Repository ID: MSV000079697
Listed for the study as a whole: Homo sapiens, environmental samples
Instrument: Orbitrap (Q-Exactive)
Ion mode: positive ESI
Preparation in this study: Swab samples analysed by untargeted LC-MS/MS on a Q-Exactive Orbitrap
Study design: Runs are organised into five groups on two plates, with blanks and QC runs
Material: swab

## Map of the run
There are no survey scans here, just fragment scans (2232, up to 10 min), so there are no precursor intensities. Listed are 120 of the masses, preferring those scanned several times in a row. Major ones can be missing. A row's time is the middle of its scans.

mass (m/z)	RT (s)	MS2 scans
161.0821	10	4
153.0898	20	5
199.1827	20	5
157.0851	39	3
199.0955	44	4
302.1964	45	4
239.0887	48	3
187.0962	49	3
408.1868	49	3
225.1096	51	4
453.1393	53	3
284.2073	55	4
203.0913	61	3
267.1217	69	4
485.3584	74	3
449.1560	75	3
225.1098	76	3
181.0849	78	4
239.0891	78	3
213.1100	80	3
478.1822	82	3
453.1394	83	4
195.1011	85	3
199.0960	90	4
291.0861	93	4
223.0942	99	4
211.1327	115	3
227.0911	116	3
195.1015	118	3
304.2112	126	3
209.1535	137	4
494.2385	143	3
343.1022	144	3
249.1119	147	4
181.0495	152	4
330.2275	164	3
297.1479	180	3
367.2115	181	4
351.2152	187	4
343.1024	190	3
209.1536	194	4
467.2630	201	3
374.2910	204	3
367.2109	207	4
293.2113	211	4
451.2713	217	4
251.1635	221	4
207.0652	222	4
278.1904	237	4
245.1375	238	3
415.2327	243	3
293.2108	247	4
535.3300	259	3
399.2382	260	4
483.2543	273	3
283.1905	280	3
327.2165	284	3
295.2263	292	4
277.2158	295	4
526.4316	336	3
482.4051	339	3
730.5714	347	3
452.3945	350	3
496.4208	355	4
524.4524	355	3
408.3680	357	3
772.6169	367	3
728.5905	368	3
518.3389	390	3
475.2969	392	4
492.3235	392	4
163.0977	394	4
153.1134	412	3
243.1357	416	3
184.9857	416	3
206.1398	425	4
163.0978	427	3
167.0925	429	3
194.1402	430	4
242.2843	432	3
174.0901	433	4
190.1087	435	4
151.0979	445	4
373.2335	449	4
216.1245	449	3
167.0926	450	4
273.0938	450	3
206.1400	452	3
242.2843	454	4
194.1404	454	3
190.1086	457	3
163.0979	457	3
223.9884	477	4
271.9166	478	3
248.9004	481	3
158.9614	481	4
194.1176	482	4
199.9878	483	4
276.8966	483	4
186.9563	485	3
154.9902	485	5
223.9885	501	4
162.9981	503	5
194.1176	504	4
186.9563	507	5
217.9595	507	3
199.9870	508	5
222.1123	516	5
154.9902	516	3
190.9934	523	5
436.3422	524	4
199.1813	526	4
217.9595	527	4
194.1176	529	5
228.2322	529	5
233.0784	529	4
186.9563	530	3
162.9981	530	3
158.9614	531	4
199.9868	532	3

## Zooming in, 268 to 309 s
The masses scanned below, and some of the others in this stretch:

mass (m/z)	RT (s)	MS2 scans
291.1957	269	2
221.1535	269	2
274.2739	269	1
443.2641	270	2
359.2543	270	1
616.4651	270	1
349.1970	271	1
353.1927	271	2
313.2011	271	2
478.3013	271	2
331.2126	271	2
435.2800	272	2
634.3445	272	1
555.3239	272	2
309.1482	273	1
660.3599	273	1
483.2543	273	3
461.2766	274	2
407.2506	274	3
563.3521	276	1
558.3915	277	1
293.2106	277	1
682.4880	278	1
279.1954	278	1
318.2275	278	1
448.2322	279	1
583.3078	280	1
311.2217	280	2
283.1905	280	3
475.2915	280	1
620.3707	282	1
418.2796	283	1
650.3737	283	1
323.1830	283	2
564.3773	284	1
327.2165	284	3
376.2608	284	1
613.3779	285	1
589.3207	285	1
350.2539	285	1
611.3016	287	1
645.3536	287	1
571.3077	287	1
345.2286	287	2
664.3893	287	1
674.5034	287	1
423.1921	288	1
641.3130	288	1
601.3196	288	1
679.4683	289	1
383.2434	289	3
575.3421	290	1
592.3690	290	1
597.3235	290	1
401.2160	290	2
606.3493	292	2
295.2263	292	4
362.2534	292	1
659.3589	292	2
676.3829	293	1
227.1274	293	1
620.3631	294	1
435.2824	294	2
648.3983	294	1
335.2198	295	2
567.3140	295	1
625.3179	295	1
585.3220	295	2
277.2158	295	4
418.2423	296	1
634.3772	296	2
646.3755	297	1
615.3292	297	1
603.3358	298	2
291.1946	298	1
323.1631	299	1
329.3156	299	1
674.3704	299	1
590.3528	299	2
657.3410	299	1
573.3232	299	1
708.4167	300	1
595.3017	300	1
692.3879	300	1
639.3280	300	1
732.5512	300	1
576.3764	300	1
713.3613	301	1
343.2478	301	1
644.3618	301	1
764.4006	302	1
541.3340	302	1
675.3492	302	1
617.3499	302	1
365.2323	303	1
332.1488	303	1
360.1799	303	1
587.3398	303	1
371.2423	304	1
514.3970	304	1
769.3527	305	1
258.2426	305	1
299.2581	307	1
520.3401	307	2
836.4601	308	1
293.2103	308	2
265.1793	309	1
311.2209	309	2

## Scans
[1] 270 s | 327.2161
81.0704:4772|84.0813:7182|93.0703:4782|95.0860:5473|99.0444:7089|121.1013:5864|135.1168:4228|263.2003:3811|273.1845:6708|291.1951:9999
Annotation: Neutral losses: 2 H2O to 291.1951, 3 H2O to 273.1845, CH2O2 + H2O to 263.2003. By mass alone: 135.1168 C10H15+, 121.1013 C9H13+, 99.0444 C5H7O2+, 95.0860 C7H11+, 93.0703 C7H9+, 84.0813 C5H10N+, 81.0704 C6H9+.

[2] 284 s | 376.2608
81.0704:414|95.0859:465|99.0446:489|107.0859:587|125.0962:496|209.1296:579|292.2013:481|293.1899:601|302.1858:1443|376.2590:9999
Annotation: [M+H]+ of C21H33N3O3; best candidate, uncertain: CC(C)(C)C(=O)Nc1cc(NC(=O)C(C)(C)C)cc(NC(=O)C(C)(C)C)c1. A better scan would help confirm this. Estimated probability 0.61.
Peak formulas, by exact mass:
  m/z 81.0704 C6H9+
  m/z 95.0859 C7H11+
  m/z 99.0446 C5H7O2+
  m/z 107.0859 C8H11+
  m/z 209.1296 C11H17N2O2+
  m/z 292.2013 C16H26N3O2+
  m/z 302.1858 C17H24N3O2+
  m/z 376.2590 C21H34N3O3+ precursor
Structure candidates for C21H33N3O3 [M+H]+, most likely first:
  0.61 CC(C)(C)C(=O)Nc1cc(NC(=O)C(C)(C)C)cc(NC(=O)C(C)(C)C)c1
  0.04 N-[3,5-bis(2-methylbutanoylamino)phenyl]-2-methylbutanamide, CCC(C)C(=O)Nc1cc(NC(=O)C(C)CC)cc(NC(=O)C(C)CC)c1
  0.35 other

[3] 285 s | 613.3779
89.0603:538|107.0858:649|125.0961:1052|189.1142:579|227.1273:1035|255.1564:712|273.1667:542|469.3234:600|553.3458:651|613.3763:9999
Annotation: By mass alone: 107.0858 C8H11+, 89.0603 C4H9O2+.

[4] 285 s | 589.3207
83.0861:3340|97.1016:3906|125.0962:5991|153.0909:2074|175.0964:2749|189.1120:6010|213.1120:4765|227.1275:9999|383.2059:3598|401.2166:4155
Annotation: Tentative composition C29H49O12+.
Peak formulas, by exact mass:
  m/z 83.0861 C6H11+
  m/z 97.1016 C7H13+
  m/z 153.0909 C9H13O2+
  m/z 175.0964 C8H15O4+
  m/z 189.1120 C9H17O4+
  m/z 213.1120 C11H17O4+
  m/z 227.1275 C12H19O4+
  m/z 383.2059 C20H31O7+
  m/z 401.2166 C20H33O8+

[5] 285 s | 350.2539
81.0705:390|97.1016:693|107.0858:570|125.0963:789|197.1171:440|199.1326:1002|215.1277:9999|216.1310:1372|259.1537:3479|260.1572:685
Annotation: The ion is C17H36NO6+. Some main peaks are unassigned, so the spectrum may be mixed.

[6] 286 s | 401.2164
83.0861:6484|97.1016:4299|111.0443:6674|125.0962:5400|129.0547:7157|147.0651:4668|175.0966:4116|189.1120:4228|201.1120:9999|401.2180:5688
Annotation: The ion is C20H33O8+. Estimated probability 0.91.
Peak formulas, by exact mass:
  m/z 83.0861 C6H11+
  m/z 97.1016 C7H13+
  m/z 111.0443 C6H7O2+
  m/z 129.0547 C6H9O3+
  m/z 147.0651 C6H11O4+
  m/z 175.0966 C8H15O4+
  m/z 189.1120 C9H17O4+
  m/z 201.1120 C10H17O4+
  m/z 401.2180 C20H33O8+ precursor

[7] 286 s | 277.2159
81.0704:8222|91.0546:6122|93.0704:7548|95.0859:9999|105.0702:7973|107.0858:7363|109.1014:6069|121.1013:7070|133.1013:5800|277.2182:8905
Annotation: The ion is C18H29O2+. Estimated probability 1.00.
Peak formulas, by exact mass:
  m/z 81.0704 C6H9+
  m/z 91.0546 C7H7+
  m/z 93.0704 C7H9+
  m/z 95.0859 C7H11+
  m/z 105.0702 C8H9+
  m/z 107.0858 C8H11+
  m/z 109.1014 C8H13+
  m/z 121.1013 C9H13+
  m/z 133.1013 C10H13+
  m/z 277.2182 C18H29O2+ precursor

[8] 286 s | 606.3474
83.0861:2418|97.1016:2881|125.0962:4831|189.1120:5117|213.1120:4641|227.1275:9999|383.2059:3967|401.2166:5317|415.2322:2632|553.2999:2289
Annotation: Tentative composition C29H52NO12+.
Peak formulas, by exact mass:
  m/z 83.0861 C6H11+
  m/z 97.1016 C7H13+
  m/z 189.1120 C9H17O4+
  m/z 213.1120 C11H17O4+
  m/z 227.1275 C12H19O4+
  m/z 383.2059 C20H31O7+
  m/z 401.2166 C20H33O8+
  m/z 415.2322 C21H35O8+
  m/z 553.2999 C29H45O10+

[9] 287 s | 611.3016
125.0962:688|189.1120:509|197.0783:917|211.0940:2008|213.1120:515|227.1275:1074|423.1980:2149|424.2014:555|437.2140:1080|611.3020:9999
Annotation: Tentative composition C29H48NaO12+.
Peak formulas, by exact mass:
  m/z 189.1120 C9H17O4+
  m/z 197.0783 C8H14NaO4+
  m/z 211.0940 C9H16NaO4+
  m/z 213.1120 C11H17O4+
  m/z 227.1275 C12H19O4+
  m/z 423.1980 C20H32NaO8+
  m/z 437.2140 C21H34NaO8+
  m/z 611.3020 C29H48NaO12+ precursor

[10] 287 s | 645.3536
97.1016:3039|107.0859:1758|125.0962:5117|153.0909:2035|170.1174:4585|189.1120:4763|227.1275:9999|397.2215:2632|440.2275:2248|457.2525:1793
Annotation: By mass alone: 107.0859 C8H11+, 97.1016 C7H13+.

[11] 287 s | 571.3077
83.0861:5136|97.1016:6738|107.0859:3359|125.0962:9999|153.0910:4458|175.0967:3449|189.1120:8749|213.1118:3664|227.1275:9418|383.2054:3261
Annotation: Tentative composition C29H47O11+. A better scan would help confirm this. Estimated probability 0.73.
Peak formulas, by exact mass:
  m/z 83.0861 C6H11+
  m/z 97.1016 C7H13+
  m/z 107.0859 C8H11+
  m/z 153.0910 C9H13O2+
  m/z 175.0967 C8H15O4+
  m/z 189.1120 C9H17O4+
  m/z 213.1118 C11H17O4+
  m/z 227.1275 C12H19O4+
  m/z 383.2054 C20H31O7+

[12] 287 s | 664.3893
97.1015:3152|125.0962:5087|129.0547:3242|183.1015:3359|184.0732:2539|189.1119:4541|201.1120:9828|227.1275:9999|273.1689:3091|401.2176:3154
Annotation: Likely formula C32H54O13 ([M+NH4]+, ion C32H58NO13+). A better scan would help confirm this. Estimated probability 0.91.
Peak formulas, by exact mass:
  m/z 97.1015 C7H13+
  m/z 129.0547 C6H9O3+
  m/z 183.1015 C10H15O3+
  m/z 189.1119 C9H17O4+
  m/z 201.1120 C10H17O4+
  m/z 227.1275 C12H19O4+
  m/z 273.1689 C14H25O5+
  m/z 401.2176 C20H33O8+

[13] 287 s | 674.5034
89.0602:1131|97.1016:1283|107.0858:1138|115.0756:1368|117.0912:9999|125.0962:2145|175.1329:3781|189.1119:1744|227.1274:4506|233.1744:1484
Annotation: [M+NH4]+ of C33H68O12; best candidate, uncertain: PPG (11), CC(O)COC(C)COC(C)COC(C)COC(C)COC(C)COC(C)COC(C)COC(C)COC(C)COC(C)CO. A better scan would help confirm this. Estimated probability 0.66.
Peak formulas, by exact mass:
  m/z 89.0602 C4H9O2+
  m/z 97.1016 C7H13+
  m/z 107.0858 C8H11+
  m/z 115.0756 C6H11O2+
  m/z 117.0912 C6H13O2+
  m/z 175.1329 C9H19O3+
  m/z 189.1119 C9H17O4+
  m/z 227.1274 C12H19O4+
  m/z 233.1744 C12H25O4+
Structure candidates for C33H68O12 [M+NH4]+, most likely first:
  0.66 PPG (11), CC(O)COC(C)COC(C)COC(C)COC(C)COC(C)COC(C)COC(C)COC(C)COC(C)COC(C)CO
  0.34 other

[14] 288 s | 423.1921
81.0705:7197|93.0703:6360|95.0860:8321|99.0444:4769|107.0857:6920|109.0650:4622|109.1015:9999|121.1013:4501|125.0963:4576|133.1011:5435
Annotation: By mass alone: 133.1011 C10H13+, 121.1013 C9H13+, 109.1015 C8H13+, 109.0650 C7H9O+, 107.0857 C8H11+, 99.0444 C5H7O2+, 95.0860 C7H11+, 93.0703 C7H9+, 81.0705 C6H9+. Candidate ion formulas, none certain: C24H27N2O5+, score 0.21. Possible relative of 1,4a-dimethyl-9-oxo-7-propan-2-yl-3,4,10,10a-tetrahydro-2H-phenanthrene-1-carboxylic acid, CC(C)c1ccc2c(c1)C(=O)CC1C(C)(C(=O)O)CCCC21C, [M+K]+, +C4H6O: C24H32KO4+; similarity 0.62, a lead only.

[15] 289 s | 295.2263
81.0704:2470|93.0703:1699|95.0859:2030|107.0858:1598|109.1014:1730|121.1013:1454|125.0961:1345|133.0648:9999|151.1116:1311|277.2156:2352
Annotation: Likely formula C18H30O3 ([M+H]+, ion C18H31O3+). Estimated probability 0.92.
Peak formulas, by exact mass:
  m/z 81.0704 C6H9+
  m/z 93.0703 C7H9+
  m/z 95.0859 C7H11+
  m/z 107.0858 C8H11+
  m/z 109.1014 C8H13+
  m/z 121.1013 C9H13+
  m/z 133.0648 C9H9O+
  m/z 151.1116 C10H15O+
  m/z 277.2156 C18H29O2+

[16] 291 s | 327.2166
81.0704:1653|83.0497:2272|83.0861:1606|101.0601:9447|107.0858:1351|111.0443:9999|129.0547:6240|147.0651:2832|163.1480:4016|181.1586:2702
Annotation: Tentative composition C18H31O5+. Estimated probability 0.85.
Peak formulas, by exact mass:
  m/z 81.0704 C6H9+
  m/z 83.0497 C5H7O+
  m/z 83.0861 C6H11+
  m/z 101.0601 C5H9O2+
  m/z 107.0858 C8H11+
  m/z 111.0443 C6H7O2+
  m/z 129.0547 C6H9O3+
  m/z 147.0651 C6H11O4+
  m/z 163.1480 C12H19+
  m/z 181.1586 C12H21O+

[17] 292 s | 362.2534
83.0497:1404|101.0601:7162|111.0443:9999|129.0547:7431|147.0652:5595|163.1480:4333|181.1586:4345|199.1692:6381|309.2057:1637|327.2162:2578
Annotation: Likely formula C18H32O6 ([M+NH4]+, ion C18H36NO6+). Estimated probability 0.99. Likely class: Fatty Acyls.
Peak formulas, by exact mass:
  m/z 83.0497 C5H7O+
  m/z 101.0601 C5H9O2+
  m/z 111.0443 C6H7O2+
  m/z 129.0547 C6H9O3+
  m/z 147.0652 C6H11O4+
  m/z 163.1480 C12H19+
  m/z 181.1586 C12H21O+
  m/z 199.1692 C12H23O2+
  m/z 309.2057 C18H29O4+
  m/z 327.2162 C18H31O5+
Structure candidates for C18H32O6 [M+NH4]+, most likely first:
  0.12 O=C(O)CCCCCCCCCCCOC(=O)CCCCC(=O)O (in silico)
  0.88 other

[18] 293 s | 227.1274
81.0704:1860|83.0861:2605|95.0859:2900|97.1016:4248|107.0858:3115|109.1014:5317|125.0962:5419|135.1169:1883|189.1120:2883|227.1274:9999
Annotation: The ion is C12H19O4+. Estimated probability 0.99.
Peak formulas, by exact mass:
  m/z 81.0704 C6H9+
  m/z 83.0861 C6H11+
  m/z 95.0859 C7H11+
  m/z 97.1016 C7H13+
  m/z 107.0858 C8H11+
  m/z 109.1014 C8H13+
  m/z 135.1169 C10H15+
  m/z 189.1120 C9H17O4+
  m/z 227.1274 C12H19O4+ precursor

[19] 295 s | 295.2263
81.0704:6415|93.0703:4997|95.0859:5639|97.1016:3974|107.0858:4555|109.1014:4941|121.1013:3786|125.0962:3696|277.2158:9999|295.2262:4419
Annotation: The ion is C18H31O3+. Estimated probability 1.00.
Peak formulas, by exact mass:
  m/z 81.0704 C6H9+
  m/z 93.0703 C7H9+
  m/z 95.0859 C7H11+
  m/z 97.1016 C7H13+
  m/z 107.0858 C8H11+
  m/z 109.1014 C8H13+
  m/z 121.1013 C9H13+
  m/z 277.2158 C18H29O2+
  m/z 295.2262 C18H31O3+ precursor

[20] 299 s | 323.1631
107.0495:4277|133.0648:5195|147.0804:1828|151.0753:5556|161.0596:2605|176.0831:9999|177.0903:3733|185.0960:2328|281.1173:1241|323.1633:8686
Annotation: Neutral losses: C3H6 to 281.1173. Candidate ion formulas, none certain: C21H23O3+, score 0.69. Assuming C21H23O3+: fragment formulas: 281.1173 C18H17O3+, 185.0960 C13H13O+, 177.0903 C11H13O2+, 161.0596 C10H9O2+, 151.0753 C9H11O2+, 147.0804 C10H11O+, 133.0648 C9H9O+, 107.0495 C7H7O+.

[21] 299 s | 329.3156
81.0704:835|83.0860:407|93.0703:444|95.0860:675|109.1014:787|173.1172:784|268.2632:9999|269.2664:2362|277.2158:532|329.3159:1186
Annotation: Tentatively N,N-dimethyl-3-(tetradecanoylamino)propan-1-amine oxide, CCCCCCCCCCCCCC(=O)NCCC[N+](C)(C)[O-] or a related isomer (C19H40N2O2, [M+H]+). Estimated probability 0.69. Likely class: Fatty Acyls.
Peak formulas, by exact mass:
  m/z 81.0704 C6H9+
  m/z 83.0860 C6H11+
  m/z 93.0703 C7H9+
  m/z 95.0860 C7H11+
  m/z 109.1014 C8H13+
  m/z 268.2632 C17H34NO+
  m/z 329.3159 C19H41N2O2+ precursor

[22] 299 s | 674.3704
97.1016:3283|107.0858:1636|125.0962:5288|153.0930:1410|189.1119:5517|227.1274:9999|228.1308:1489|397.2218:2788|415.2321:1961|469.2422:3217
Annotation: By mass alone: 107.0858 C8H11+, 97.1016 C7H13+.

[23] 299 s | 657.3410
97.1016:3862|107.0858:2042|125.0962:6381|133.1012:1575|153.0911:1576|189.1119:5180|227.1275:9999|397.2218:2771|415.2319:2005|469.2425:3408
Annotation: By mass alone: 133.1012 C10H13+, 107.0858 C8H11+, 97.1016 C7H13+. Candidate ion formulas, none certain: C32H53N2O10S+, score 0.28.

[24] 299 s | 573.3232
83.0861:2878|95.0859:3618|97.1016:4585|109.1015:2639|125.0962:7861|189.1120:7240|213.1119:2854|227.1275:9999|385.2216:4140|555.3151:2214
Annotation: Neutral losses: H2O to 555.3151. By mass alone: 109.1015 C8H13+, 97.1016 C7H13+, 95.0859 C7H11+, 83.0861 C6H11+. Candidate ion formulas, none certain: C27H50NaO11+, score 0.10.

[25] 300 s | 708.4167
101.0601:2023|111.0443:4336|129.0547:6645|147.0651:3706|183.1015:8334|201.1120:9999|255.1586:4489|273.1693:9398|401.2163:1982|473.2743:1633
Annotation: Likely formula C34H58O14 ([M+NH4]+, ion C34H62NO14+). Estimated probability 0.85.
Peak formulas, by exact mass:
  m/z 101.0601 C5H9O2+
  m/z 111.0443 C6H7O2+
  m/z 129.0547 C6H9O3+
  m/z 147.0651 C6H11O4+
  m/z 183.1015 C10H15O3+
  m/z 201.1120 C10H17O4+
  m/z 255.1586 C14H23O4+
  m/z 273.1693 C14H25O5+
  m/z 401.2163 C20H33O8+
  m/z 473.2743 C24H41O9+

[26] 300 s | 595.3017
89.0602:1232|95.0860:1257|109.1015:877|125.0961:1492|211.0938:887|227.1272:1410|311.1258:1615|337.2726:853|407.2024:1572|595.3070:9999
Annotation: By mass alone: 109.1015 C8H13+, 95.0860 C7H11+, 89.0602 C4H9O2+.

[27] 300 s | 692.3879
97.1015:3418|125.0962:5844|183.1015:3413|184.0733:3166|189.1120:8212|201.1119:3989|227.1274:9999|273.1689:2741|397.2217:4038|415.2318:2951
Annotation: By mass alone: 97.1015 C7H13+. Candidate ion formulas, none certain: C33H58NO14+, score 0.13.

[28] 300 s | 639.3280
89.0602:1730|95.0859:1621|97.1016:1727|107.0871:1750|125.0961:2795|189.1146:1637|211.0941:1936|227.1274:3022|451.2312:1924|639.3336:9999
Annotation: By mass alone: 97.1016 C7H13+, 95.0859 C7H11+, 89.0602 C4H9O2+.

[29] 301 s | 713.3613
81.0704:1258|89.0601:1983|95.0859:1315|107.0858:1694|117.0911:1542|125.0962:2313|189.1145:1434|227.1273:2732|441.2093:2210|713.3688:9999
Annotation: By mass alone: 107.0858 C8H11+, 95.0859 C7H11+, 89.0601 C4H9O2+, 81.0704 C6H9+.

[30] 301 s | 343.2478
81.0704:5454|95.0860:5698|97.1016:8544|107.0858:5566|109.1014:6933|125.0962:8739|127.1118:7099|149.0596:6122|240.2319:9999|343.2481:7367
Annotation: The ion is C19H35O5+. A better scan would help confirm this. Estimated probability 0.96.
Peak formulas, by exact mass:
  m/z 81.0704 C6H9+
  m/z 95.0860 C7H11+
  m/z 97.1016 C7H13+
  m/z 107.0858 C8H11+
  m/z 109.1014 C8H13+
  m/z 127.1118 C8H15O+
  m/z 149.0596 C9H9O2+
  m/z 343.2481 C19H35O5+ precursor

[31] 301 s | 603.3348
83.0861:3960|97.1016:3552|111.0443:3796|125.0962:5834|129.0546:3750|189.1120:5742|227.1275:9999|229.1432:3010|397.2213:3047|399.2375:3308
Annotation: Tentative composition C30H51O12+.
Peak formulas, by exact mass:
  m/z 83.0861 C6H11+
  m/z 97.1016 C7H13+
  m/z 111.0443 C6H7O2+
  m/z 129.0546 C6H9O3+
  m/z 189.1120 C9H17O4+
  m/z 227.1275 C12H19O4+
  m/z 229.1432 C12H21O4+
  m/z 397.2213 C21H33O7+
  m/z 399.2375 C21H35O7+

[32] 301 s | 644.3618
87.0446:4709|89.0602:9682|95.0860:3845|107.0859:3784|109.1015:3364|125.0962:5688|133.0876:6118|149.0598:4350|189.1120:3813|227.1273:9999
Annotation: By mass alone: 109.1015 C8H13+, 107.0859 C8H11+, 95.0860 C7H11+, 89.0602 C4H9O2+, 87.0446 C4H7O2+.

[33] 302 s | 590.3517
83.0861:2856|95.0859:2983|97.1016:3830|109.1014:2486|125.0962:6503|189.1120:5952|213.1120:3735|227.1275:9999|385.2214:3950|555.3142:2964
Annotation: Tentative composition C29H52NO11+. A better scan would help confirm this. Estimated probability 0.52.
Peak formulas, by exact mass:
  m/z 83.0861 C6H11+
  m/z 95.0859 C7H11+
  m/z 97.1016 C7H13+
  m/z 109.1014 C8H13+
  m/z 189.1120 C9H17O4+
  m/z 213.1120 C11H17O4+
  m/z 227.1275 C12H19O4+
  m/z 385.2214 C20H33O7+

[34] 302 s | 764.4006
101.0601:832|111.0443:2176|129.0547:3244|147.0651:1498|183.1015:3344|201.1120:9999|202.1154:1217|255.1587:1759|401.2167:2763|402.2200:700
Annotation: By mass alone: 111.0443 C6H7O2+, 101.0601 C5H9O2+.

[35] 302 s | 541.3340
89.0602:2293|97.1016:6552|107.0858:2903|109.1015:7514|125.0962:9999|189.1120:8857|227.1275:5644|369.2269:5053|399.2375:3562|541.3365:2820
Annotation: Tentative composition C27H50NaO9+. The call may need more than this one scan. Estimated probability 0.62.
Peak formulas, by exact mass:
  m/z 89.0602 C4H9O2+
  m/z 97.1016 C7H13+
  m/z 107.0858 C8H11+
  m/z 109.1015 C8H13+
  m/z 189.1120 C9H17O4+
  m/z 227.1275 C12H19O4+
  m/z 541.3365 C27H50NaO9+ precursor
Structure candidates for C27H50O9 [M+Na]+, most likely first:
  0.08 CCCCCCCCC(CC(=O)O)OC(=O)CC(CCCCCCC)OC1OC(C)C(O)C(O)C1O (in silico)
  0.03 CCCCCCCC(CC(=O)OC)OC(=O)CC(CCCCCCC)OC1OC(C)C(O)C(O)C1O (in silico)
  0.89 other

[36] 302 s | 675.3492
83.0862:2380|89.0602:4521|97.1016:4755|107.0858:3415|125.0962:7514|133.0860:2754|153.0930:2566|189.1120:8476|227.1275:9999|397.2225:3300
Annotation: Tentative composition C31H57NaO12P+. This ion alone may not settle the call. Estimated probability 0.60.
Peak formulas, by exact mass:
  m/z 83.0862 C6H11+
  m/z 89.0602 C4H9O2+
  m/z 97.1016 C7H13+
  m/z 107.0858 C8H11+
  m/z 133.0860 C6H13O3+
  m/z 189.1120 C9H17O4+
  m/z 227.1275 C12H19O4+

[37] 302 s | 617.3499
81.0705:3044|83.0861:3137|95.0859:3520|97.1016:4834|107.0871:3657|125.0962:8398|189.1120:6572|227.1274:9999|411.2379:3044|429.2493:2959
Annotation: Tentative composition C31H53O12+.
Peak formulas, by exact mass:
  m/z 81.0705 C6H9+
  m/z 83.0861 C6H11+
  m/z 95.0859 C7H11+
  m/z 97.1016 C7H13+
  m/z 189.1120 C9H17O4+
  m/z 227.1274 C12H19O4+
  m/z 411.2379 C22H35O7+
  m/z 429.2493 C22H37O8+

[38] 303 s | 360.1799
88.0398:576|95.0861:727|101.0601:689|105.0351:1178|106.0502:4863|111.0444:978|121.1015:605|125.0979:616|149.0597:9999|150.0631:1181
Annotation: Tentative composition C20H26NO5+. A better scan would help confirm this. Estimated probability 0.72.
Peak formulas, by exact mass:
  m/z 95.0861 C7H11+
  m/z 101.0601 C5H9O2+
  m/z 111.0444 C6H7O2+
  m/z 121.1015 C9H13+
  m/z 149.0597 C9H9O2+

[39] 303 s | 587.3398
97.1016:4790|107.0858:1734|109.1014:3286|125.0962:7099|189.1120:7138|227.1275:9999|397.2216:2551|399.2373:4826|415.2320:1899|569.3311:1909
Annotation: Tentative composition C30H51O11+.
Peak formulas, by exact mass:
  m/z 97.1016 C7H13+
  m/z 107.0858 C8H11+
  m/z 109.1014 C8H13+
  m/z 189.1120 C9H17O4+
  m/z 227.1275 C12H19O4+
  m/z 397.2216 C21H33O7+
  m/z 399.2373 C21H35O7+
  m/z 415.2320 C21H35O8+
  m/z 569.3311 C30H49O10+

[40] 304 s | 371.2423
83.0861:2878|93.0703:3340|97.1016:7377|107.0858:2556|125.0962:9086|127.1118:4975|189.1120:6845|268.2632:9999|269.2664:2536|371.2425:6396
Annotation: Likely formula C20H34O6 ([M+H]+, ion C20H35O6+). Estimated probability 0.82.
Peak formulas, by exact mass:
  m/z 83.0861 C6H11+
  m/z 93.0703 C7H9+
  m/z 97.1016 C7H13+
  m/z 107.0858 C8H11+
  m/z 127.1118 C8H15O+
  m/z 189.1120 C9H17O4+
  m/z 371.2425 C20H35O6+ precursor

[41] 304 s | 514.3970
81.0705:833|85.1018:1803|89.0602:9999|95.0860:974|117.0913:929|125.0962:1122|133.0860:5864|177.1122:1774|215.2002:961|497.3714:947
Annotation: [M+NH4]+ of C25H52O9; best candidate, uncertain: CCCCCCCCCOCCOCCOCCOCCOCCOCCOCCOCCO. Estimated probability 0.59. Likely class: Organooxygen compounds.
Peak formulas, by exact mass:
  m/z 81.0705 C6H9+
  m/z 85.1018 C6H13+
  m/z 89.0602 C4H9O2+
  m/z 95.0860 C7H11+
  m/z 117.0913 C6H13O2+
  m/z 133.0860 C6H13O3+
  m/z 177.1122 C8H17O4+
  m/z 215.2002 C13H27O2+
  m/z 497.3714 C25H53O9+
Structure candidates for C25H52O9 [M+NH4]+, most likely first:
  0.59 CCCCCCCCCOCCOCCOCCOCCOCCOCCOCCOCCO
  0.41 other

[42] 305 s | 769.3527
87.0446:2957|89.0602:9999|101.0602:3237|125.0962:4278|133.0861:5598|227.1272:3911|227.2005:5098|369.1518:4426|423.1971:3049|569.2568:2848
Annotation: By mass alone: 101.0602 C5H9O2+, 89.0602 C4H9O2+, 87.0446 C4H7O2+.

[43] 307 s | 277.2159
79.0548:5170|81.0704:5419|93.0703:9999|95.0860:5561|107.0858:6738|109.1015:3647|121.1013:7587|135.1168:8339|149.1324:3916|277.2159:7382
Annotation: This mass peaks at the same time as that of scan 15, and together they fit one molecule, C18H30O3, as [M+H]+ there and [M+H-H2O]+ here. So this ion is probably C18H29O2+.
Peak formulas, by exact mass:
  m/z 79.0548 C6H7+
  m/z 81.0704 C6H9+
  m/z 93.0703 C7H9+
  m/z 95.0860 C7H11+
  m/z 107.0858 C8H11+
  m/z 109.1015 C8H13+
  m/z 121.1013 C9H13+
  m/z 135.1168 C10H15+
  m/z 149.1324 C11H17+
  m/z 277.2159 C18H29O2+ precursor

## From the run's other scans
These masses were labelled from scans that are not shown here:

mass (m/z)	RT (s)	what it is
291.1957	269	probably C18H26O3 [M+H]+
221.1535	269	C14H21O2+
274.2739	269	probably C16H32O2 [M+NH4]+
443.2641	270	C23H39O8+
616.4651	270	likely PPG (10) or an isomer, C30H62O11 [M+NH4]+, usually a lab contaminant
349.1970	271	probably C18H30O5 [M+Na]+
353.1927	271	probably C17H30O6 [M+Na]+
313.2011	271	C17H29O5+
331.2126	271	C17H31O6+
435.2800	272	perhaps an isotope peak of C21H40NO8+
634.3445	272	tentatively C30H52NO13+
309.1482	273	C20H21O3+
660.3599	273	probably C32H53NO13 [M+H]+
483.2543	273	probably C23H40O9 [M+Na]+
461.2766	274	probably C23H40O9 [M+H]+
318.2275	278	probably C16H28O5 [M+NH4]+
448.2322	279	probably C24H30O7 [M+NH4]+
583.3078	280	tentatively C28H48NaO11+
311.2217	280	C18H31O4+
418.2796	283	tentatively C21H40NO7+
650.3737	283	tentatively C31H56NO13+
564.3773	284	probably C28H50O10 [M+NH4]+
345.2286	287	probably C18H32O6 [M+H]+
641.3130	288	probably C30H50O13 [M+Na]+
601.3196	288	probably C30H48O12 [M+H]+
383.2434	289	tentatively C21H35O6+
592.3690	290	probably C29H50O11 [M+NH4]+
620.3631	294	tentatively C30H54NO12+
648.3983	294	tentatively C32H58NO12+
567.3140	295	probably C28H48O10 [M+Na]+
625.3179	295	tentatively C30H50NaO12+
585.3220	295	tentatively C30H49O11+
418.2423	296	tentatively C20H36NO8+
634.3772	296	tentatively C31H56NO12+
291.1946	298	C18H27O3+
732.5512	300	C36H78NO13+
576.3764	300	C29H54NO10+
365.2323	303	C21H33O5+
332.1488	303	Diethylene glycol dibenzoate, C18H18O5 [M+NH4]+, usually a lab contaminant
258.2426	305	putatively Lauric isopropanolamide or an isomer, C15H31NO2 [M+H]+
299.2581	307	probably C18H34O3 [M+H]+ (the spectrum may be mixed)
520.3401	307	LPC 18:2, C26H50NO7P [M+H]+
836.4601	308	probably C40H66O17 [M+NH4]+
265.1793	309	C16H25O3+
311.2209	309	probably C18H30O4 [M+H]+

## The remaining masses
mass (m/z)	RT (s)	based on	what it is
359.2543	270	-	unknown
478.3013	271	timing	probably [M+NH4]+ of the molecule that gives 461.2766 (C23H40O9)
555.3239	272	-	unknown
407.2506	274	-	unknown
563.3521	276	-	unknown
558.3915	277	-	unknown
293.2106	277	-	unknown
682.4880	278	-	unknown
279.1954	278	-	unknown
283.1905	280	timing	probably [M+H-H2O]+ of the molecule that gives 318.2275 (C16H28O5)
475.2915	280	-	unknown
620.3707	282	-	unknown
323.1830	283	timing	probably [M+Na]+ of the molecule that gives 318.2275 (C16H28O5)
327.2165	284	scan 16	tentatively C18H31O5+
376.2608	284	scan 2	tentatively CC(C)(C)C(=O)Nc1cc(NC(=O)C(C)(C)C)cc(NC(=O)C(C)(C)C)c1, C21H33N3O3 [M+H]+, usually a lab contaminant
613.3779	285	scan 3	unknown
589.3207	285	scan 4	tentatively C29H49O12+
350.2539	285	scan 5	probably C17H36NO6+ (the spectrum may be mixed)
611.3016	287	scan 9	tentatively C29H48NaO12+
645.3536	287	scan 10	unknown
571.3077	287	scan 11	tentatively C29H47O11+
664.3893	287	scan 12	probably C32H54O13 [M+NH4]+
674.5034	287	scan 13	tentatively PPG (11), C33H68O12 [M+NH4]+, usually a lab contaminant
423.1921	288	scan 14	unknown
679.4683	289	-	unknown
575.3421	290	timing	probably [M+H]+ of the molecule that gives 592.3690 (C29H50O11)
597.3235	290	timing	probably [M+Na]+ of the molecule that gives 592.3690 (C29H50O11)
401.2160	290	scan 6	C20H33O8+
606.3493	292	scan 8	tentatively C29H52NO12+
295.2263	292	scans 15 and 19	probably C18H30O3 [M+H]+
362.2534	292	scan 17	probably C18H32O6 [M+NH4]+
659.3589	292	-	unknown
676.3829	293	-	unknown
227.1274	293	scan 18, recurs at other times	C12H19O4+ (perhaps background, or a peak's tail)
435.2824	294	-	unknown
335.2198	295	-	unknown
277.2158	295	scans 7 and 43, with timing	probably [M+H-H2O]+ of the molecule that gives 295.2263 (C18H30O3)
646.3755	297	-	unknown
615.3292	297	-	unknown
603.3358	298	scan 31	tentatively C30H51O12+
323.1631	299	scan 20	unknown
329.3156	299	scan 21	tentatively N,N-dimethyl-3-(tetradecanoylamino)propan-1-amine oxide or an isomer, C19H40N2O2 [M+H]+, usually a lab contaminant
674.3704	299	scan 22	unknown
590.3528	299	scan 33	tentatively C29H52NO11+
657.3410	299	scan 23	unknown
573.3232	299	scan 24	unknown
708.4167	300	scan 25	probably C34H58O14 [M+NH4]+
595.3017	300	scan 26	unknown
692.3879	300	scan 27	unknown
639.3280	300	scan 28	unknown
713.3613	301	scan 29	unknown
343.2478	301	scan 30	probably C19H35O5+
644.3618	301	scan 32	unknown
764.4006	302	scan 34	unknown
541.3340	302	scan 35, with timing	tentatively C27H50NaO9+, though it may just be [M+2Na-H]+ of the molecule that gives 514.3970 (tentatively CCCCCCCCCOCCOCCOCCOCCOCCOCCOCCOCCO), usually a lab contaminant
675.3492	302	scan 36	tentatively C31H57NaO12P+
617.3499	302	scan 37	tentatively C31H53O12+
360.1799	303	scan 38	tentatively C20H26NO5+
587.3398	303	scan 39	tentatively C30H51O11+
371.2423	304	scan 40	probably C20H34O6 [M+H]+
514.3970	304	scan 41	tentatively CCCCCCCCCOCCOCCOCCOCCOCCOCCOCCOCCO, C25H52O9 [M+NH4]+, usually a lab contaminant
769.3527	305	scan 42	unknown
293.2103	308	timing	probably [M+H-H2O]+ of the molecule that gives 311.2209 (C18H30O4)

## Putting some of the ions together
- At 274 s, 2 masses probably come from one molecule, C23H40O9: 461.2766 [M+H]+ and 478.3013 [M+NH4]+.
- At 278 s, 3 masses probably come from one molecule, C16H28O5: 318.2275 [M+NH4]+, 323.1830 [M+Na]+ and 283.1905 [M+H-H2O]+.
- At 290 s, 3 masses probably come from one molecule, C29H50O11: 592.3690 [M+NH4]+, 575.3421 [M+H]+ and 597.3235 [M+Na]+.
- At 292 s, 2 masses probably come from one molecule, C18H30O3: 295.2263 [M+H]+ and 277.2158 [M+H-H2O]+.
- At 309 s, 2 masses probably come from one molecule, C18H30O4: 311.2209 [M+H]+ and 293.2103 [M+H-H2O]+.